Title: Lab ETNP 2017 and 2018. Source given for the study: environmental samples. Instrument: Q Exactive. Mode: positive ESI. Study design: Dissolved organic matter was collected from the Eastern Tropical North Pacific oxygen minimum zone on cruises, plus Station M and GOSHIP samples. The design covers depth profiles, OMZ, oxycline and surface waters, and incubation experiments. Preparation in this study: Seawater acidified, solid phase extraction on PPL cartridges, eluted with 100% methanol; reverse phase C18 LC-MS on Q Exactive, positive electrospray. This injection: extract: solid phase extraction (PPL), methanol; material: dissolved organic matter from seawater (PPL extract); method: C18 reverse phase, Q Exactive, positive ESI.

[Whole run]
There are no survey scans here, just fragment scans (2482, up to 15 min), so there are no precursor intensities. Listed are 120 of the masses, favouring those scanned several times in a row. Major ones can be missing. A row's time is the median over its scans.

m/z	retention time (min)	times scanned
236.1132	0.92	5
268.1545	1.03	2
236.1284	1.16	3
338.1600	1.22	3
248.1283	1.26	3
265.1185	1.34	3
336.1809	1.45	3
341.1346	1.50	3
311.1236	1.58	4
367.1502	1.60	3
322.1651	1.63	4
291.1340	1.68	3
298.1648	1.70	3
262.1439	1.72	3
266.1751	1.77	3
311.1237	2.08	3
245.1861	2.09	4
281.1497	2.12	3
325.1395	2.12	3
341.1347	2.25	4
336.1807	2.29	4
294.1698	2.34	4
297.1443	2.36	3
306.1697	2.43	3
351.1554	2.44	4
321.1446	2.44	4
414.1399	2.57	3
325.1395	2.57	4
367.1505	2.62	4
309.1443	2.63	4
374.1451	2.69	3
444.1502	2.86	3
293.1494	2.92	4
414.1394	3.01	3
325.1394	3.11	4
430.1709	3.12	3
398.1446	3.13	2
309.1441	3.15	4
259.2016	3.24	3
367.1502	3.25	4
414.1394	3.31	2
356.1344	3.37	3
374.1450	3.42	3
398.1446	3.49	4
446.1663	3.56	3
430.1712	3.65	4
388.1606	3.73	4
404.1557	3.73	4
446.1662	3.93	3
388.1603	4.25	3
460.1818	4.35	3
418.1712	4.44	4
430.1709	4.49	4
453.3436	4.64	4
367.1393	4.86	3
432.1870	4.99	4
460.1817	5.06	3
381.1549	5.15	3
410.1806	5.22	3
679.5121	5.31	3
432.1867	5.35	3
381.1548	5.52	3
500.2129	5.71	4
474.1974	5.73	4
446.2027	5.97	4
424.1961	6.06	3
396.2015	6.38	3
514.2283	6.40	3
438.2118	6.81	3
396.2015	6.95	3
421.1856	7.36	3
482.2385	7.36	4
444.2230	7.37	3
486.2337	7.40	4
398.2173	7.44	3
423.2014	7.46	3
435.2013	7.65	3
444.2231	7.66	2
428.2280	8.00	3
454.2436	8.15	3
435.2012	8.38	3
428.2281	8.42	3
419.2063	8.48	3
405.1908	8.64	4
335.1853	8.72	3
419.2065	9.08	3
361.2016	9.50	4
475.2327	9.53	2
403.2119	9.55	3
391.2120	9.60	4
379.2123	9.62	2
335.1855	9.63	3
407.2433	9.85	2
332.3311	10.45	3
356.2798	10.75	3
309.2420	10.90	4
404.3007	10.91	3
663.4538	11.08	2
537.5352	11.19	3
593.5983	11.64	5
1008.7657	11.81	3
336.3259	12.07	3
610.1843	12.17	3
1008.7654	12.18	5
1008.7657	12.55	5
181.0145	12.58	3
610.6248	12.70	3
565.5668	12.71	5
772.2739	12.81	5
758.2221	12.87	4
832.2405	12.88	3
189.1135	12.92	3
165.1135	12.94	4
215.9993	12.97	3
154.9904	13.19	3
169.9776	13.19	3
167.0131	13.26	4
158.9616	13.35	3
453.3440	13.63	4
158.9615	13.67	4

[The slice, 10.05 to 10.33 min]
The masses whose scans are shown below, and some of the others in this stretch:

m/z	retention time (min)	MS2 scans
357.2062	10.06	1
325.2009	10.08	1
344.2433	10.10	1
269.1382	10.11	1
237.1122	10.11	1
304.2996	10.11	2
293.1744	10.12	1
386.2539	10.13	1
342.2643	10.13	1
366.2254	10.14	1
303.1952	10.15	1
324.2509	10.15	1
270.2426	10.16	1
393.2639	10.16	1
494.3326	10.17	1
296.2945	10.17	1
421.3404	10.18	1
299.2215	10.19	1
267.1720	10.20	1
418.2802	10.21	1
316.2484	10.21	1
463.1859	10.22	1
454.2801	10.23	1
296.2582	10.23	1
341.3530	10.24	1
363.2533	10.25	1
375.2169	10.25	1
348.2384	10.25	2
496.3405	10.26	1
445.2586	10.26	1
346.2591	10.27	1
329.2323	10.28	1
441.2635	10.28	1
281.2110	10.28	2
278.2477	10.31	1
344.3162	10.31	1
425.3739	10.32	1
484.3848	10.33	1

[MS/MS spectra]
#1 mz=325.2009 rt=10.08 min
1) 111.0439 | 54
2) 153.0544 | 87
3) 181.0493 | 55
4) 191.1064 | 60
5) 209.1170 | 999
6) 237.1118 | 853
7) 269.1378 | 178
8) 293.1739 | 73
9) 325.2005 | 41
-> Tentative composition C18H29O5+. Estimated probability 0.84.
Peaks:
  325.2005: C18H29O5+ (precursor)
  293.1739: C17H25O4+ (CH4O lost)
  269.1378: C14H21O5+ (C4H8 lost)
  237.1118: C13H17O4+ (C5H12O lost)
  209.1170: C12H17O3+
  191.1064: C12H15O2+
  181.0493: C9H9O4+
  153.0544: C8H9O3+
  111.0439: C6H7O2+

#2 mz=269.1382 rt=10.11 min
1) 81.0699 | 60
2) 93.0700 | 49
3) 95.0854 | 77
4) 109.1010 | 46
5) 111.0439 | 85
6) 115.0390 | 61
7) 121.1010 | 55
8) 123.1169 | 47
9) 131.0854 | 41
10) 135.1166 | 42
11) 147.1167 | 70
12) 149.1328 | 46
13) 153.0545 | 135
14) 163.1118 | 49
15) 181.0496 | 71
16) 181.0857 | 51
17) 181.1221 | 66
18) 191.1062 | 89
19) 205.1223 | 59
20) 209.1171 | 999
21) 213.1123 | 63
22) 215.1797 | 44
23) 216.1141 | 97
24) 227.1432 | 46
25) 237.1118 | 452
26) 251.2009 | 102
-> C14H21O5+; most likely C14H20O5 as [M+H]+. No structure assigned. Estimated probability 0.94.
Peaks:
  237.1118: C13H17O4+ (CH4O lost)
  213.1123: C11H17O4+ (C3H4O lost)
  209.1171: C12H17O3+ (C2H4O2 lost)
  205.1223: C13H17O2+ (CH2O2 + H2O lost)
  191.1062: C12H15O2+ (C2H6O3 lost)
  181.1221: C11H17O2+ (C3H4O3 lost)
  181.0857: C10H13O3+ (C4H8O2 lost)
  181.0496: C9H9O4+ (C5H12O lost)
  163.1118: C11H15O+
  153.0545: C8H9O3+
  149.1328: C11H17+
  147.1167: C11H15+
  135.1166: C10H15+
  131.0854: C10H11+
  123.1169: C9H15+
  121.1010: C9H13+
  115.0390: C5H7O3+
  111.0439: C6H7O2+
  109.1010: C8H13+
  95.0854: C7H11+
  93.0700: C7H9+
  81.0699: C6H9+

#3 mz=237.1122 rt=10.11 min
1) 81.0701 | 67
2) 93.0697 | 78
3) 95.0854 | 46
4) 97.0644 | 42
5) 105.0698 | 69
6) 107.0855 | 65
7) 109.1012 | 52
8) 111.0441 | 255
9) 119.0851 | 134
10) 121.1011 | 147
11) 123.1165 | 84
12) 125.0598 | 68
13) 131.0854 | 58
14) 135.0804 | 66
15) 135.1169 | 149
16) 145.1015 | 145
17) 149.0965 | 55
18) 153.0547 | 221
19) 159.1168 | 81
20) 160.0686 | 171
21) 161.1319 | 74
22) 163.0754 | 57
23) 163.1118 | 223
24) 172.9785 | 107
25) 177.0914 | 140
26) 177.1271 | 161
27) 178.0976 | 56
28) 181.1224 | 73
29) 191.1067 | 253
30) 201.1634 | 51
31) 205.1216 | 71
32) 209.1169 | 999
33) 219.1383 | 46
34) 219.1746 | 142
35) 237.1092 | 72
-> Composition C13H17O4+; not identified further. Estimated probability 0.99.
Peaks:
  209.1169: C12H17O3+ (CO lost)
  191.1067: C12H15O2+ (CH2O2 lost)
  181.1224: C11H17O2+ (C2O2 lost)
  177.0914: C11H13O2+ (C2H4O2 lost)
  163.1118: C11H15O+ (C2H2O3 lost)
  163.0754: C10H11O2+ (C3H6O2 lost)
  159.1168: C12H15+ (CH2O4 lost)
  153.0547: C8H9O3+ (C5H8O lost)
  149.0965: C10H13O+ (C3H4O3 lost)
  145.1015: C11H13+ (C2H4O4 lost)
  135.1169: C10H15+
  135.0804: C9H11O+
  131.0854: C10H11+
  125.0598: C7H9O2+
  123.1165: C9H15+
  121.1011: C9H13+
  119.0851: C9H11+
  111.0441: C6H7O2+
  109.1012: C8H13+
  107.0855: C8H11+
  105.0698: C8H9+
  97.0644: C6H9O+
  95.0854: C7H11+
  93.0697: C7H9+
  81.0701: C6H9+

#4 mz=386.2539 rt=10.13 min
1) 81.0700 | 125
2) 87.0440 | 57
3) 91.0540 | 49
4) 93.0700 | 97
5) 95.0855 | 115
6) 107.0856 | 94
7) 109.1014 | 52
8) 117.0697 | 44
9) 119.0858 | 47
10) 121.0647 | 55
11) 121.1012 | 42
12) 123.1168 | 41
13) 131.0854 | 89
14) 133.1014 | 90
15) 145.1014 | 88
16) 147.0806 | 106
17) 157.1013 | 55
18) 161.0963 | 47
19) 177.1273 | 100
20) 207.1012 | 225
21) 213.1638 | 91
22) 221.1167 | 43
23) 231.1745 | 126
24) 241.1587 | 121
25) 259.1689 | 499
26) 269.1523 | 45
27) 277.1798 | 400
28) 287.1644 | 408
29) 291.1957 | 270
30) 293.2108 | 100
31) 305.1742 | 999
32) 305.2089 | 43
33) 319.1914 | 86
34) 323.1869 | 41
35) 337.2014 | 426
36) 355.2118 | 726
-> C20H36NO6+; most likely C20H32O6 as [M+NH4]+. No structure assigned. Estimated probability 0.99.
Peaks:
  355.2118: C19H31O6+ (CH5N lost)
  337.2014: C19H29O5+
  319.1914: C19H27O4+
  305.1742: C18H25O4+
  293.2108: C18H29O3+ (C2H7NO3 lost)
  291.1957: C18H27O3+
  287.1644: C18H23O3+
  277.1798: C17H25O3+
  259.1689: C17H23O2+
  241.1587: C17H21O+
  207.1012: C12H15O3+
  177.1273: C12H17O+
  161.0963: C11H13O+
  157.1013: C12H13+
  147.0806: C10H11O+
  145.1014: C11H13+
  133.1014: C10H13+
  131.0854: C10H11+
  123.1168: C9H15+
  121.1012: C9H13+
  121.0647: C8H9O+
  119.0858: C9H11+
  117.0697: C9H9+
  109.1014: C8H13+
  107.0856: C8H11+
  95.0855: C7H11+
  93.0700: C7H9+
  91.0540: C7H7+
  87.0440: C4H7O2+
  81.0700: C6H9+

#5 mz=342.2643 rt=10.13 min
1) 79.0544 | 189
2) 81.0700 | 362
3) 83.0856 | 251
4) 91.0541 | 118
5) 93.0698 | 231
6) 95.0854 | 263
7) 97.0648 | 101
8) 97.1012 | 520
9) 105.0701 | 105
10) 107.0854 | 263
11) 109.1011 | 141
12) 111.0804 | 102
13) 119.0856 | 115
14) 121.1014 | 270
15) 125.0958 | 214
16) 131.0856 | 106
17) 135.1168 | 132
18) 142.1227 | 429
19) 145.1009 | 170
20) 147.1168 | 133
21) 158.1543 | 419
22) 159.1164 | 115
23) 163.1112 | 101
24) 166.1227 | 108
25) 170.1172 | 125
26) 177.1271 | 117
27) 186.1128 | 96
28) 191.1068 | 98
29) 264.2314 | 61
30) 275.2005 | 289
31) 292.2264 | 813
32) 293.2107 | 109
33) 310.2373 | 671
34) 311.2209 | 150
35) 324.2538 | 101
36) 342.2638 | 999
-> Composition C19H36NO4+; not identified further. Estimated probability 0.99.
Peaks:
  342.2638: C19H36NO4+ (precursor)
  324.2538: C19H34NO3+ (H2O lost)
  311.2209: C18H31O4+ (CH5N lost)
  310.2373: C18H32NO3+ (CH4O lost)
  293.2107: C18H29O3+
  292.2264: C18H30NO2+
  275.2005: C18H27O2+
  264.2314: C17H30NO+ (C2H6O3 lost)
  186.1128: C9H16NO3+
  177.1271: C12H17O+
  170.1172: C9H16NO2+
  166.1227: C10H16NO+
  163.1112: C11H15O+
  159.1164: C12H15+
  158.1543: C9H20NO+
  147.1168: C11H15+
  145.1009: C11H13+
  142.1227: C8H16NO+
  135.1168: C10H15+
  131.0856: C10H11+
  125.0958: C8H13O+
  121.1014: C9H13+
  119.0856: C9H11+
  111.0804: C7H11O+
  109.1011: C8H13+
  107.0854: C8H11+
  105.0701: C8H9+
  97.1012: C7H13+
  97.0648: C6H9O+
  95.0854: C7H11+
  93.0698: C7H9+
  91.0541: C7H7+
  83.0856: C6H11+
  81.0700: C6H9+
  79.0544: C6H7+

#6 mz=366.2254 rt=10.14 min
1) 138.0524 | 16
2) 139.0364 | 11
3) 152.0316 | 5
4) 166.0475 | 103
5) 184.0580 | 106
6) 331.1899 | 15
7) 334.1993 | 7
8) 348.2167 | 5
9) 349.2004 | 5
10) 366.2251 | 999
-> [M+Na]+ of C18H33NO5; a weak lead is 2-(dodecanoylamino)-5-methoxy-5-oxopentanoic acid, CCCCCCCCCCCC(=O)NC(CCC(=O)OC)C(=O)O or something close to it. Estimated probability 0.62. Class: Carboxylic acids and derivatives.
Peaks:
  366.2251: C18H33NNaO5+ (precursor)
  334.1993: C17H29NNaO4+ (CH4O lost)
  184.0580: C6H11NNaO4+
  166.0475: C6H9NNaO3+
  152.0316: C5H7NNaO3+
  139.0364: C5H8NaO3+
  138.0524: C5H9NNaO2+

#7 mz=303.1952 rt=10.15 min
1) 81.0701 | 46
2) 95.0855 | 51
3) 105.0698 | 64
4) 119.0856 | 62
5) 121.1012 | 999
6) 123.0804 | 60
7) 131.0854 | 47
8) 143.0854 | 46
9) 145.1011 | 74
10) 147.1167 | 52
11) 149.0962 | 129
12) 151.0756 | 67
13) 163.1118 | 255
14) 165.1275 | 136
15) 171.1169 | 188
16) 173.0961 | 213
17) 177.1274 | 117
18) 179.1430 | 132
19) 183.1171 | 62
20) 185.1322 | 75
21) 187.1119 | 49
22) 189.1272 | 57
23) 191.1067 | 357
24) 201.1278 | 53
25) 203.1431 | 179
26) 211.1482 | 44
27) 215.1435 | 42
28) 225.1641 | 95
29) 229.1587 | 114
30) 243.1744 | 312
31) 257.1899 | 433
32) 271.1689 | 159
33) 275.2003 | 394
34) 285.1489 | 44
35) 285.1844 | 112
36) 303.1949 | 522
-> Composition C19H27O3+; not identified further. Estimated probability 0.99.
Peaks:
  303.1949: C19H27O3+ (precursor)
  285.1844: C19H25O2+ (H2O lost)
  275.2003: C18H27O2+ (CO lost)
  271.1689: C18H23O2+ (CH4O lost)
  257.1899: C18H25O+ (CH2O2 lost)
  243.1744: C17H23O+ (C2H4O2 lost)
  229.1587: C16H21O+ (C3H6O2 lost)
  225.1641: C17H21+ (C2H6O3 lost)
  215.1435: C15H19O+ (C4H8O2 lost)
  211.1482: C16H19+ (C3H8O3 lost)
  203.1431: C14H19O+
  201.1278: C14H17O+
  191.1067: C12H15O2+
  189.1272: C13H17O+
  187.1119: C13H15O+
  185.1322: C14H17+
  183.1171: C14H15+
  179.1430: C12H19O+
  177.1274: C12H17O+
  173.0961: C12H13O+
  171.1169: C13H15+
  165.1275: C11H17O+
  163.1118: C11H15O+
  151.0756: C9H11O2+
  149.0962: C10H13O+
  147.1167: C11H15+
  145.1011: C11H13+
  143.0854: C11H11+
  131.0854: C10H11+
  123.0804: C8H11O+
  121.1012: C9H13+
  119.0856: C9H11+
  105.0698: C8H9+
  95.0855: C7H11+
  81.0701: C6H9+

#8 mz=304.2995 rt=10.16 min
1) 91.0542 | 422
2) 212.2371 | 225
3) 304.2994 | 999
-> Benzododecinium, CCCCCCCCCCCC[N+](C)(C)Cc1ccccc1 or a close isomer (C21H38N, [M]+). Estimated probability 0.97. Class: Benzene and substituted derivatives.
Peaks:
  304.2994: C21H38N+ (precursor)
  212.2371: C14H30N+ (C7H8 lost)
  91.0542: C7H7+

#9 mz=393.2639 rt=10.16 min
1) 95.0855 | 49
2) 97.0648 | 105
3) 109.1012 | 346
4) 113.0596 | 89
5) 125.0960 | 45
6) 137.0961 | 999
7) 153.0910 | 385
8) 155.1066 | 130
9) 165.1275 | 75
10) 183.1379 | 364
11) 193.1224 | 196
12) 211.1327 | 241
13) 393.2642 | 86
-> Composition C23H37O5+; not identified further. Estimated probability 0.99.
Peaks:
  393.2642: C23H37O5+ (precursor)
  211.1327: C12H19O3+
  193.1224: C12H17O2+
  183.1379: C11H19O2+
  165.1275: C11H17O+
  155.1066: C9H15O2+
  153.0910: C9H13O2+
  137.0961: C9H13O+
  125.0960: C8H13O+
  113.0596: C6H9O2+
  109.1012: C8H13+
  97.0648: C6H9O+
  95.0855: C7H11+

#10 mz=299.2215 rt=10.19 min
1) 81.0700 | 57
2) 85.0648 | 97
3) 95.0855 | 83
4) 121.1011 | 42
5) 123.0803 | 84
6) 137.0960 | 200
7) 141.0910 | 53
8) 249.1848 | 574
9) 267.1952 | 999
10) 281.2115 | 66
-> C17H31O4+; most likely C17H30O4 as [M+H]+. No structure assigned. Estimated probability 0.96.
Peaks:
  281.2115: C17H29O3+ (H2O lost)
  267.1952: C16H27O3+ (CH4O lost)
  249.1848: C16H25O2+
  141.0910: C8H13O2+
  137.0960: C9H13O+
  123.0803: C8H11O+
  121.1011: C9H13+
  95.0855: C7H11+
  85.0648: C5H9O+
  81.0700: C6H9+

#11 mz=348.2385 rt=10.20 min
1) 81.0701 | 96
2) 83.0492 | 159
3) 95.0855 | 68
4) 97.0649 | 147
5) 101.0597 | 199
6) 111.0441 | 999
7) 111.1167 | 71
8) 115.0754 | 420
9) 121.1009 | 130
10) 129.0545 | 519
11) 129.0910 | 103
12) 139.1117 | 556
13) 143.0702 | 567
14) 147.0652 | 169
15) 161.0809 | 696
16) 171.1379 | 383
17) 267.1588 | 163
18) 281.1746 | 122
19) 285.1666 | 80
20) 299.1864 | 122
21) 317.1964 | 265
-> C17H34NO6+; most likely C17H30O6 as [M+NH4]+. No structure assigned. Estimated probability 1.00. Class: Fatty Acyls.
Peaks:
  317.1964: C16H29O6+ (CH5N lost)
  299.1864: C16H27O5+
  281.1746: C16H25O4+
  267.1588: C15H23O4+
  171.1379: C10H19O2+
  161.0809: C7H13O4+
  147.0652: C6H11O4+
  143.0702: C7H11O3+
  139.1117: C9H15O+
  129.0910: C7H13O2+
  129.0545: C6H9O3+
  121.1009: C9H13+
  115.0754: C6H11O2+
  111.1167: C8H15+
  111.0441: C6H7O2+
  101.0597: C5H9O2+
  97.0649: C6H9O+
  95.0855: C7H11+
  83.0492: C5H7O+
  81.0701: C6H9+

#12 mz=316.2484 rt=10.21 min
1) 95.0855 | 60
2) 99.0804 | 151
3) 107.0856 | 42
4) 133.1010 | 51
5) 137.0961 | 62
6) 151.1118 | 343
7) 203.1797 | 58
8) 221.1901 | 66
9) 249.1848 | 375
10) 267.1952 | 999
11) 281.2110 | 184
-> Comes out with scan 10, and the two masses fit one molecule, C17H30O4, as [M+H]+ there and [M+NH4]+ here. So this ion is probably C17H34NO4+.
Peaks:
  281.2110: C17H29O3+ (H2O + NH3 lost)
  267.1952: C16H27O3+
  249.1848: C16H25O2+
  221.1901: C15H25O+
  203.1797: C15H23+
  151.1118: C10H15O+
  137.0961: C9H13O+
  133.1010: C10H13+
  107.0856: C8H11+
  99.0804: C6H11O+
  95.0855: C7H11+

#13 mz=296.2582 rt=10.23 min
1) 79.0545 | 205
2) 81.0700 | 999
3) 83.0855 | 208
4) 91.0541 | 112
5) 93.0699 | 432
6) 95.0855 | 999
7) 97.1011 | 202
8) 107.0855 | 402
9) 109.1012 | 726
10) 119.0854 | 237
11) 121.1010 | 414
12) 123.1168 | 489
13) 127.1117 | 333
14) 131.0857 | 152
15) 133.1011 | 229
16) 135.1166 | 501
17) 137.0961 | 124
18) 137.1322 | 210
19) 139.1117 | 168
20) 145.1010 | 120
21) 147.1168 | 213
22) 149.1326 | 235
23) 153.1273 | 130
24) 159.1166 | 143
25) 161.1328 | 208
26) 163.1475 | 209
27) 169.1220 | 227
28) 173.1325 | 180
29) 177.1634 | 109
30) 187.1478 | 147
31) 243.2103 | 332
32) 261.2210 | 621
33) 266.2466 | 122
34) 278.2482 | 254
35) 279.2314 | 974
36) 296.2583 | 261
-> Composition C18H34NO2+; not identified further. Estimated probability 1.00. Class: Fatty Acyls.
Peaks:
  296.2583: C18H34NO2+ (precursor)
  279.2314: C18H31O2+ (NH3 lost)
  278.2482: C18H32NO+ (H2O lost)
  261.2210: C18H29O+ (H2O + NH3 lost)
  243.2103: C18H27+ (2 H2O + NH3 lost)
  177.1634: C13H21+
  169.1220: C10H17O2+
  163.1475: C12H19+
  161.1328: C12H17+
  159.1166: C12H15+
  153.1273: C10H17O+
  149.1326: C11H17+
  147.1168: C11H15+
  145.1010: C11H13+
  139.1117: C9H15O+
  137.1322: C10H17+
  137.0961: C9H13O+
  135.1166: C10H15+
  133.1011: C10H13+
  131.0857: C10H11+
  127.1117: C8H15O+
  123.1168: C9H15+
  121.1010: C9H13+
  119.0854: C9H11+
  109.1012: C8H13+
  107.0855: C8H11+
  97.1011: C7H13+
  95.0855: C7H11+
  93.0699: C7H9+
  91.0541: C7H7+
  83.0855: C6H11+
  81.0700: C6H9+
  79.0545: C6H7+

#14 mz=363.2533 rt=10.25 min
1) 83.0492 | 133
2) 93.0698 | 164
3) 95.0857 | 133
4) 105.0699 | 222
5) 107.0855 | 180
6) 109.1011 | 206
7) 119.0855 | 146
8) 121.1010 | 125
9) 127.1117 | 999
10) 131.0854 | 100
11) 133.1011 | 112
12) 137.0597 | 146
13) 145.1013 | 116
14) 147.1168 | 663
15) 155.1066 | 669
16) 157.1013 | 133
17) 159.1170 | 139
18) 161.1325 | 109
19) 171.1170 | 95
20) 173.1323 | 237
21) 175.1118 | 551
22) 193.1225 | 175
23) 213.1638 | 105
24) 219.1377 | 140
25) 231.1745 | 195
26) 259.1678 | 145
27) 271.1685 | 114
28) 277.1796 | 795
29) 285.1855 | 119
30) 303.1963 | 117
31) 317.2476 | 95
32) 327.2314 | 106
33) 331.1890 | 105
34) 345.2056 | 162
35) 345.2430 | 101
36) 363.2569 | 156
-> Composition C22H35O4+; not identified further. Estimated probability 1.00.
Peaks:
  363.2569: C22H35O4+ (precursor)
  345.2430: C22H33O3+ (H2O lost)
  327.2314: C22H31O2+ (2 H2O lost)
  317.2476: C21H33O2+ (CH2O2 lost)
  303.1963: C19H27O3+ (C3H8O lost)
  285.1855: C19H25O2+
  277.1796: C17H25O3+ (C5H10O lost)
  231.1745: C16H23O+
  219.1377: C14H19O2+
  213.1638: C16H21+
  193.1225: C12H17O2+
  175.1118: C12H15O+
  173.1323: C13H17+
  171.1170: C13H15+
  161.1325: C12H17+
  159.1170: C12H15+
  157.1013: C12H13+
  155.1066: C9H15O2+
  147.1168: C11H15+
  145.1013: C11H13+
  137.0597: C8H9O2+
  133.1011: C10H13+
  131.0854: C10H11+
  127.1117: C8H15O+
  121.1010: C9H13+
  119.0855: C9H11+
  109.1011: C8H13+
  107.0855: C8H11+
  105.0699: C8H9+
  95.0857: C7H11+
  93.0698: C7H9+
  83.0492: C5H7O+

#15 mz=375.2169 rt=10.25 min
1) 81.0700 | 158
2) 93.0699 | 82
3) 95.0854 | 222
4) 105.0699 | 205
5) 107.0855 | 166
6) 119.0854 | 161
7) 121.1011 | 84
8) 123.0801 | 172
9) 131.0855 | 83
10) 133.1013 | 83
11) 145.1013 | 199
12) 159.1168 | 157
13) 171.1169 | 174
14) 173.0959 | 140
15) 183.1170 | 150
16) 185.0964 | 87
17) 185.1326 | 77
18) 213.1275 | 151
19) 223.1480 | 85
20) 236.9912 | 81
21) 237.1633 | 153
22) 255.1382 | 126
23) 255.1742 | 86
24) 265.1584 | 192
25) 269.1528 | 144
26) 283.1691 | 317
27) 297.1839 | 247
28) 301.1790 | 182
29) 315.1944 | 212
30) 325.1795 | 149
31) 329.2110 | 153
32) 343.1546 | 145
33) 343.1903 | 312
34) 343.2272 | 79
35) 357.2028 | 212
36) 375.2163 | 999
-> Composition C22H31O5+; not identified further. Estimated probability 1.00.
Peaks:
  375.2163: C22H31O5+ (precursor)
  343.1903: C21H27O4+ (CH4O lost)
  329.2110: C21H29O3+ (CH2O2 lost)
  325.1795: C21H25O3+
  315.1944: C20H27O3+ (C2H4O2 lost)
  301.1790: C19H25O3+ (C3H6O2 lost)
  297.1839: C20H25O2+ (C2H6O3 lost)
  283.1691: C19H23O2+ (C3H8O3 lost)
  269.1528: C18H21O2+
  265.1584: C19H21O+
  255.1742: C18H23O+
  255.1382: C17H19O2+
  237.1633: C18H21+
  223.1480: C17H19+
  213.1275: C15H17O+
  185.1326: C14H17+
  185.0964: C13H13O+
  183.1170: C14H15+
  173.0959: C12H13O+
  171.1169: C13H15+
  159.1168: C12H15+
  145.1013: C11H13+
  133.1013: C10H13+
  131.0855: C10H11+
  123.0801: C8H11O+
  121.1011: C9H13+
  119.0854: C9H11+
  107.0855: C8H11+
  105.0699: C8H9+
  95.0854: C7H11+
  93.0699: C7H9+
  81.0700: C6H9+

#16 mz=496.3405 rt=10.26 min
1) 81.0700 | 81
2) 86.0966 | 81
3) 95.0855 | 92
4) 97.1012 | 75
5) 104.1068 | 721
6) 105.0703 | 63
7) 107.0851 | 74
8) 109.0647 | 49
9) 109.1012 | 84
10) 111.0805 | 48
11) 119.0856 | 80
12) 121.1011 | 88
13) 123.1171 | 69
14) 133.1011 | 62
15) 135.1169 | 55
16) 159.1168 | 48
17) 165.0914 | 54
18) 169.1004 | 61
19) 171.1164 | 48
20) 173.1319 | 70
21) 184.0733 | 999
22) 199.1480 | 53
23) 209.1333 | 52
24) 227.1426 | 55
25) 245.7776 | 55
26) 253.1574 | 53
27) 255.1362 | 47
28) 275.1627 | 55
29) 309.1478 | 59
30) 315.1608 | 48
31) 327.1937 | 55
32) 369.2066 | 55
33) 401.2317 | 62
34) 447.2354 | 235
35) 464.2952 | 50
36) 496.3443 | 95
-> Level 3: LPC 16:0 | C24H50NO7P | [M+H]+.
Peaks:
  496.3443: C24H51NO7P+ (precursor)
  327.1937: C14H32O6P+
  255.1362: C10H24O5P+
  253.1574: C11H26O4P+
  227.1426: C16H19O+
  209.1333: C16H17+
  199.1480: C15H19+
  184.0733: C5H15NO4P+
  173.1319: C13H17+
  171.1164: C13H15+
  169.1004: C13H13+
  165.0914: C10H13O2+
  159.1168: C12H15+
  135.1169: C10H15+
  133.1011: C10H13+
  123.1171: C9H15+
  121.1011: C9H13+
  119.0856: C9H11+
  111.0805: C7H11O+
  109.1012: C8H13+
  109.0647: C7H9O+
  107.0851: C8H11+
  105.0703: C8H9+
  104.1068: C5H14NO+
  97.1012: C7H13+
  95.0855: C7H11+
  86.0966: C5H12N+
  81.0700: C6H9+

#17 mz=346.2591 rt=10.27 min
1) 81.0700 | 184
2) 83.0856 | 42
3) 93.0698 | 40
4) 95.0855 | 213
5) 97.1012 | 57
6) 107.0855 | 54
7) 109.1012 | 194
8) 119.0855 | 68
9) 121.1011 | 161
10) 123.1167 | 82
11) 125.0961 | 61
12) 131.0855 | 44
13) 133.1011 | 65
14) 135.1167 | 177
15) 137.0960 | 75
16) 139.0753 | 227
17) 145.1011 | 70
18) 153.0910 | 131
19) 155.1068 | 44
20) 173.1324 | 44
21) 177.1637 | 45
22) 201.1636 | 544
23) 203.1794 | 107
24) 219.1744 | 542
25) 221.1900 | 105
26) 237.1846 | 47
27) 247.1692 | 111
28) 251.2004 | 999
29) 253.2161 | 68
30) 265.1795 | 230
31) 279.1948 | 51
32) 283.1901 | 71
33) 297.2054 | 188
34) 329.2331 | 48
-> Composition C18H36NO5+; not identified further. Estimated probability 1.00.
Peaks:
  329.2331: C18H33O5+ (NH3 lost)
  297.2054: C17H29O4+
  283.1901: C16H27O4+
  279.1948: C17H27O3+
  265.1795: C16H25O3+
  253.2161: C16H29O2+ (C2H7NO3 lost)
  251.2004: C16H27O2+
  247.1692: C16H23O2+
  237.1846: C15H25O2+
  221.1900: C15H25O+
  219.1744: C15H23O+
  203.1794: C15H23+
  201.1636: C15H21+
  177.1637: C13H21+
  173.1324: C13H17+
  155.1068: C9H15O2+
  153.0910: C9H13O2+
  145.1011: C11H13+
  139.0753: C8H11O2+
  137.0960: C9H13O+
  135.1167: C10H15+
  133.1011: C10H13+
  131.0855: C10H11+
  125.0961: C8H13O+
  123.1167: C9H15+
  121.1011: C9H13+
  119.0855: C9H11+
  109.1012: C8H13+
  107.0855: C8H11+
  97.1012: C7H13+
  95.0855: C7H11+
  93.0698: C7H9+
  83.0856: C6H11+
  81.0700: C6H9+

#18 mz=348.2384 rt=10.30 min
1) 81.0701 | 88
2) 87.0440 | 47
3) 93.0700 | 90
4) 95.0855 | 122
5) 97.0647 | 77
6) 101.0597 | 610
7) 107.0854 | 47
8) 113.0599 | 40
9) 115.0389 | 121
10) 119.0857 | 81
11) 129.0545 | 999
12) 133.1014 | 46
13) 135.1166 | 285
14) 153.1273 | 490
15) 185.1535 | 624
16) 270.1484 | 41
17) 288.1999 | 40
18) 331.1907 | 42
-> [M+NH4]+ of C17H30O6; a weak lead is 6-(5-hexoxy-5-oxopentanoyl)oxyhexanoic acid, CCCCCCOC(=O)CCCC(=O)OCCCCCC(=O)O or something close to it. Estimated probability 0.52. Class: Fatty Acyls.
Peaks:
  185.1535: C11H21O2+
  153.1273: C10H17O+
  135.1166: C10H15+
  133.1014: C10H13+
  129.0545: C6H9O3+
  119.0857: C9H11+
  115.0389: C5H7O3+
  113.0599: C6H9O2+
  107.0854: C8H11+
  101.0597: C5H9O2+
  97.0647: C6H9O+
  95.0855: C7H11+
  93.0700: C7H9+
  87.0440: C4H7O2+
  81.0701: C6H9+

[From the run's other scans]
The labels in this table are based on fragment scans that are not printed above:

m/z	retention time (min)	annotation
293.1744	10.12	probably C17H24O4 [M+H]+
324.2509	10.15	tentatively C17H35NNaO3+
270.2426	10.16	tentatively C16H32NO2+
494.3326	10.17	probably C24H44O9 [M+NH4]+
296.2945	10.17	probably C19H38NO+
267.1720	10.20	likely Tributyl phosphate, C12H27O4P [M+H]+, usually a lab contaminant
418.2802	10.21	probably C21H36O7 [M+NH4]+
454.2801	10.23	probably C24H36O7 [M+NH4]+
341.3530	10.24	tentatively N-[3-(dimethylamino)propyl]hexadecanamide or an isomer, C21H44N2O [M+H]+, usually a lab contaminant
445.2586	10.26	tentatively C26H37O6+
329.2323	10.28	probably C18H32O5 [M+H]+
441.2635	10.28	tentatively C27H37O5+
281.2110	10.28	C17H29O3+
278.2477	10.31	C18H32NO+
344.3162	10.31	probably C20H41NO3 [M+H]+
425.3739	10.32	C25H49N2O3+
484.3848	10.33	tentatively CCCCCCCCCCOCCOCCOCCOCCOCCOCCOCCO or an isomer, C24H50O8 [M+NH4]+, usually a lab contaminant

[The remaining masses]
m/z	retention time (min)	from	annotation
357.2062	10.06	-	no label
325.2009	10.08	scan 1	tentatively C18H29O5+
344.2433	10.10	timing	probably [M+H]+ of the molecule that gives 366.2254 (C18H33NO5)
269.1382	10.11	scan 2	probably C14H20O5 [M+H]+
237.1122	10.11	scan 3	C13H17O4+
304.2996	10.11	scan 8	Benzododecinium or an isomer, C21H38N [M]+, usually a lab contaminant
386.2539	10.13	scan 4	probably C20H32O6 [M+NH4]+
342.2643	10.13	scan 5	C19H36NO4+
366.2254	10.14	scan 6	tentatively 2-(dodecanoylamino)-5-methoxy-5-oxopentanoic acid or an isomer, C18H33NO5 [M+Na]+
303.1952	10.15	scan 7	C19H27O3+
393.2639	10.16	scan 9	C23H37O5+
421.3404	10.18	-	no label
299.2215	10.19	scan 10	probably C17H30O4 [M+H]+
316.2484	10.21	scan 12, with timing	probably [M+NH4]+ of the molecule that gives 299.2215 (C17H30O4)
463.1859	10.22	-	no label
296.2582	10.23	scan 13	C18H34NO2+
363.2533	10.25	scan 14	C22H35O4+
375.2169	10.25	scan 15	C22H31O5+
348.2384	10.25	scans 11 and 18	tentatively 6-(5-hexoxy-5-oxopentanoyl)oxyhexanoic acid or an isomer, C17H30O6 [M+NH4]+, usually a lab contaminant
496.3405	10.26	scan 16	LPC 16:0, C24H50NO7P [M+H]+
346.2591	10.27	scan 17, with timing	probably [M+NH4]+ of the molecule that gives 329.2323 (C18H32O5)

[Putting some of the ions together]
- At 10.14 min, 2 masses probably come from one molecule, tentatively 2-(dodecanoylamino)-5-methoxy-5-oxopentanoic acid or an isomer (C18H33NO5): 366.2254 [M+Na]+ and 344.2433 [M+H]+.
- At 10.19 min, 2 masses probably come from one molecule, C17H30O4: 299.2215 [M+H]+ and 316.2484 [M+NH4]+.
- At 10.28 min, 2 masses probably come from one molecule, C18H32O5: 329.2323 [M+H]+ and 346.2591 [M+NH4]+.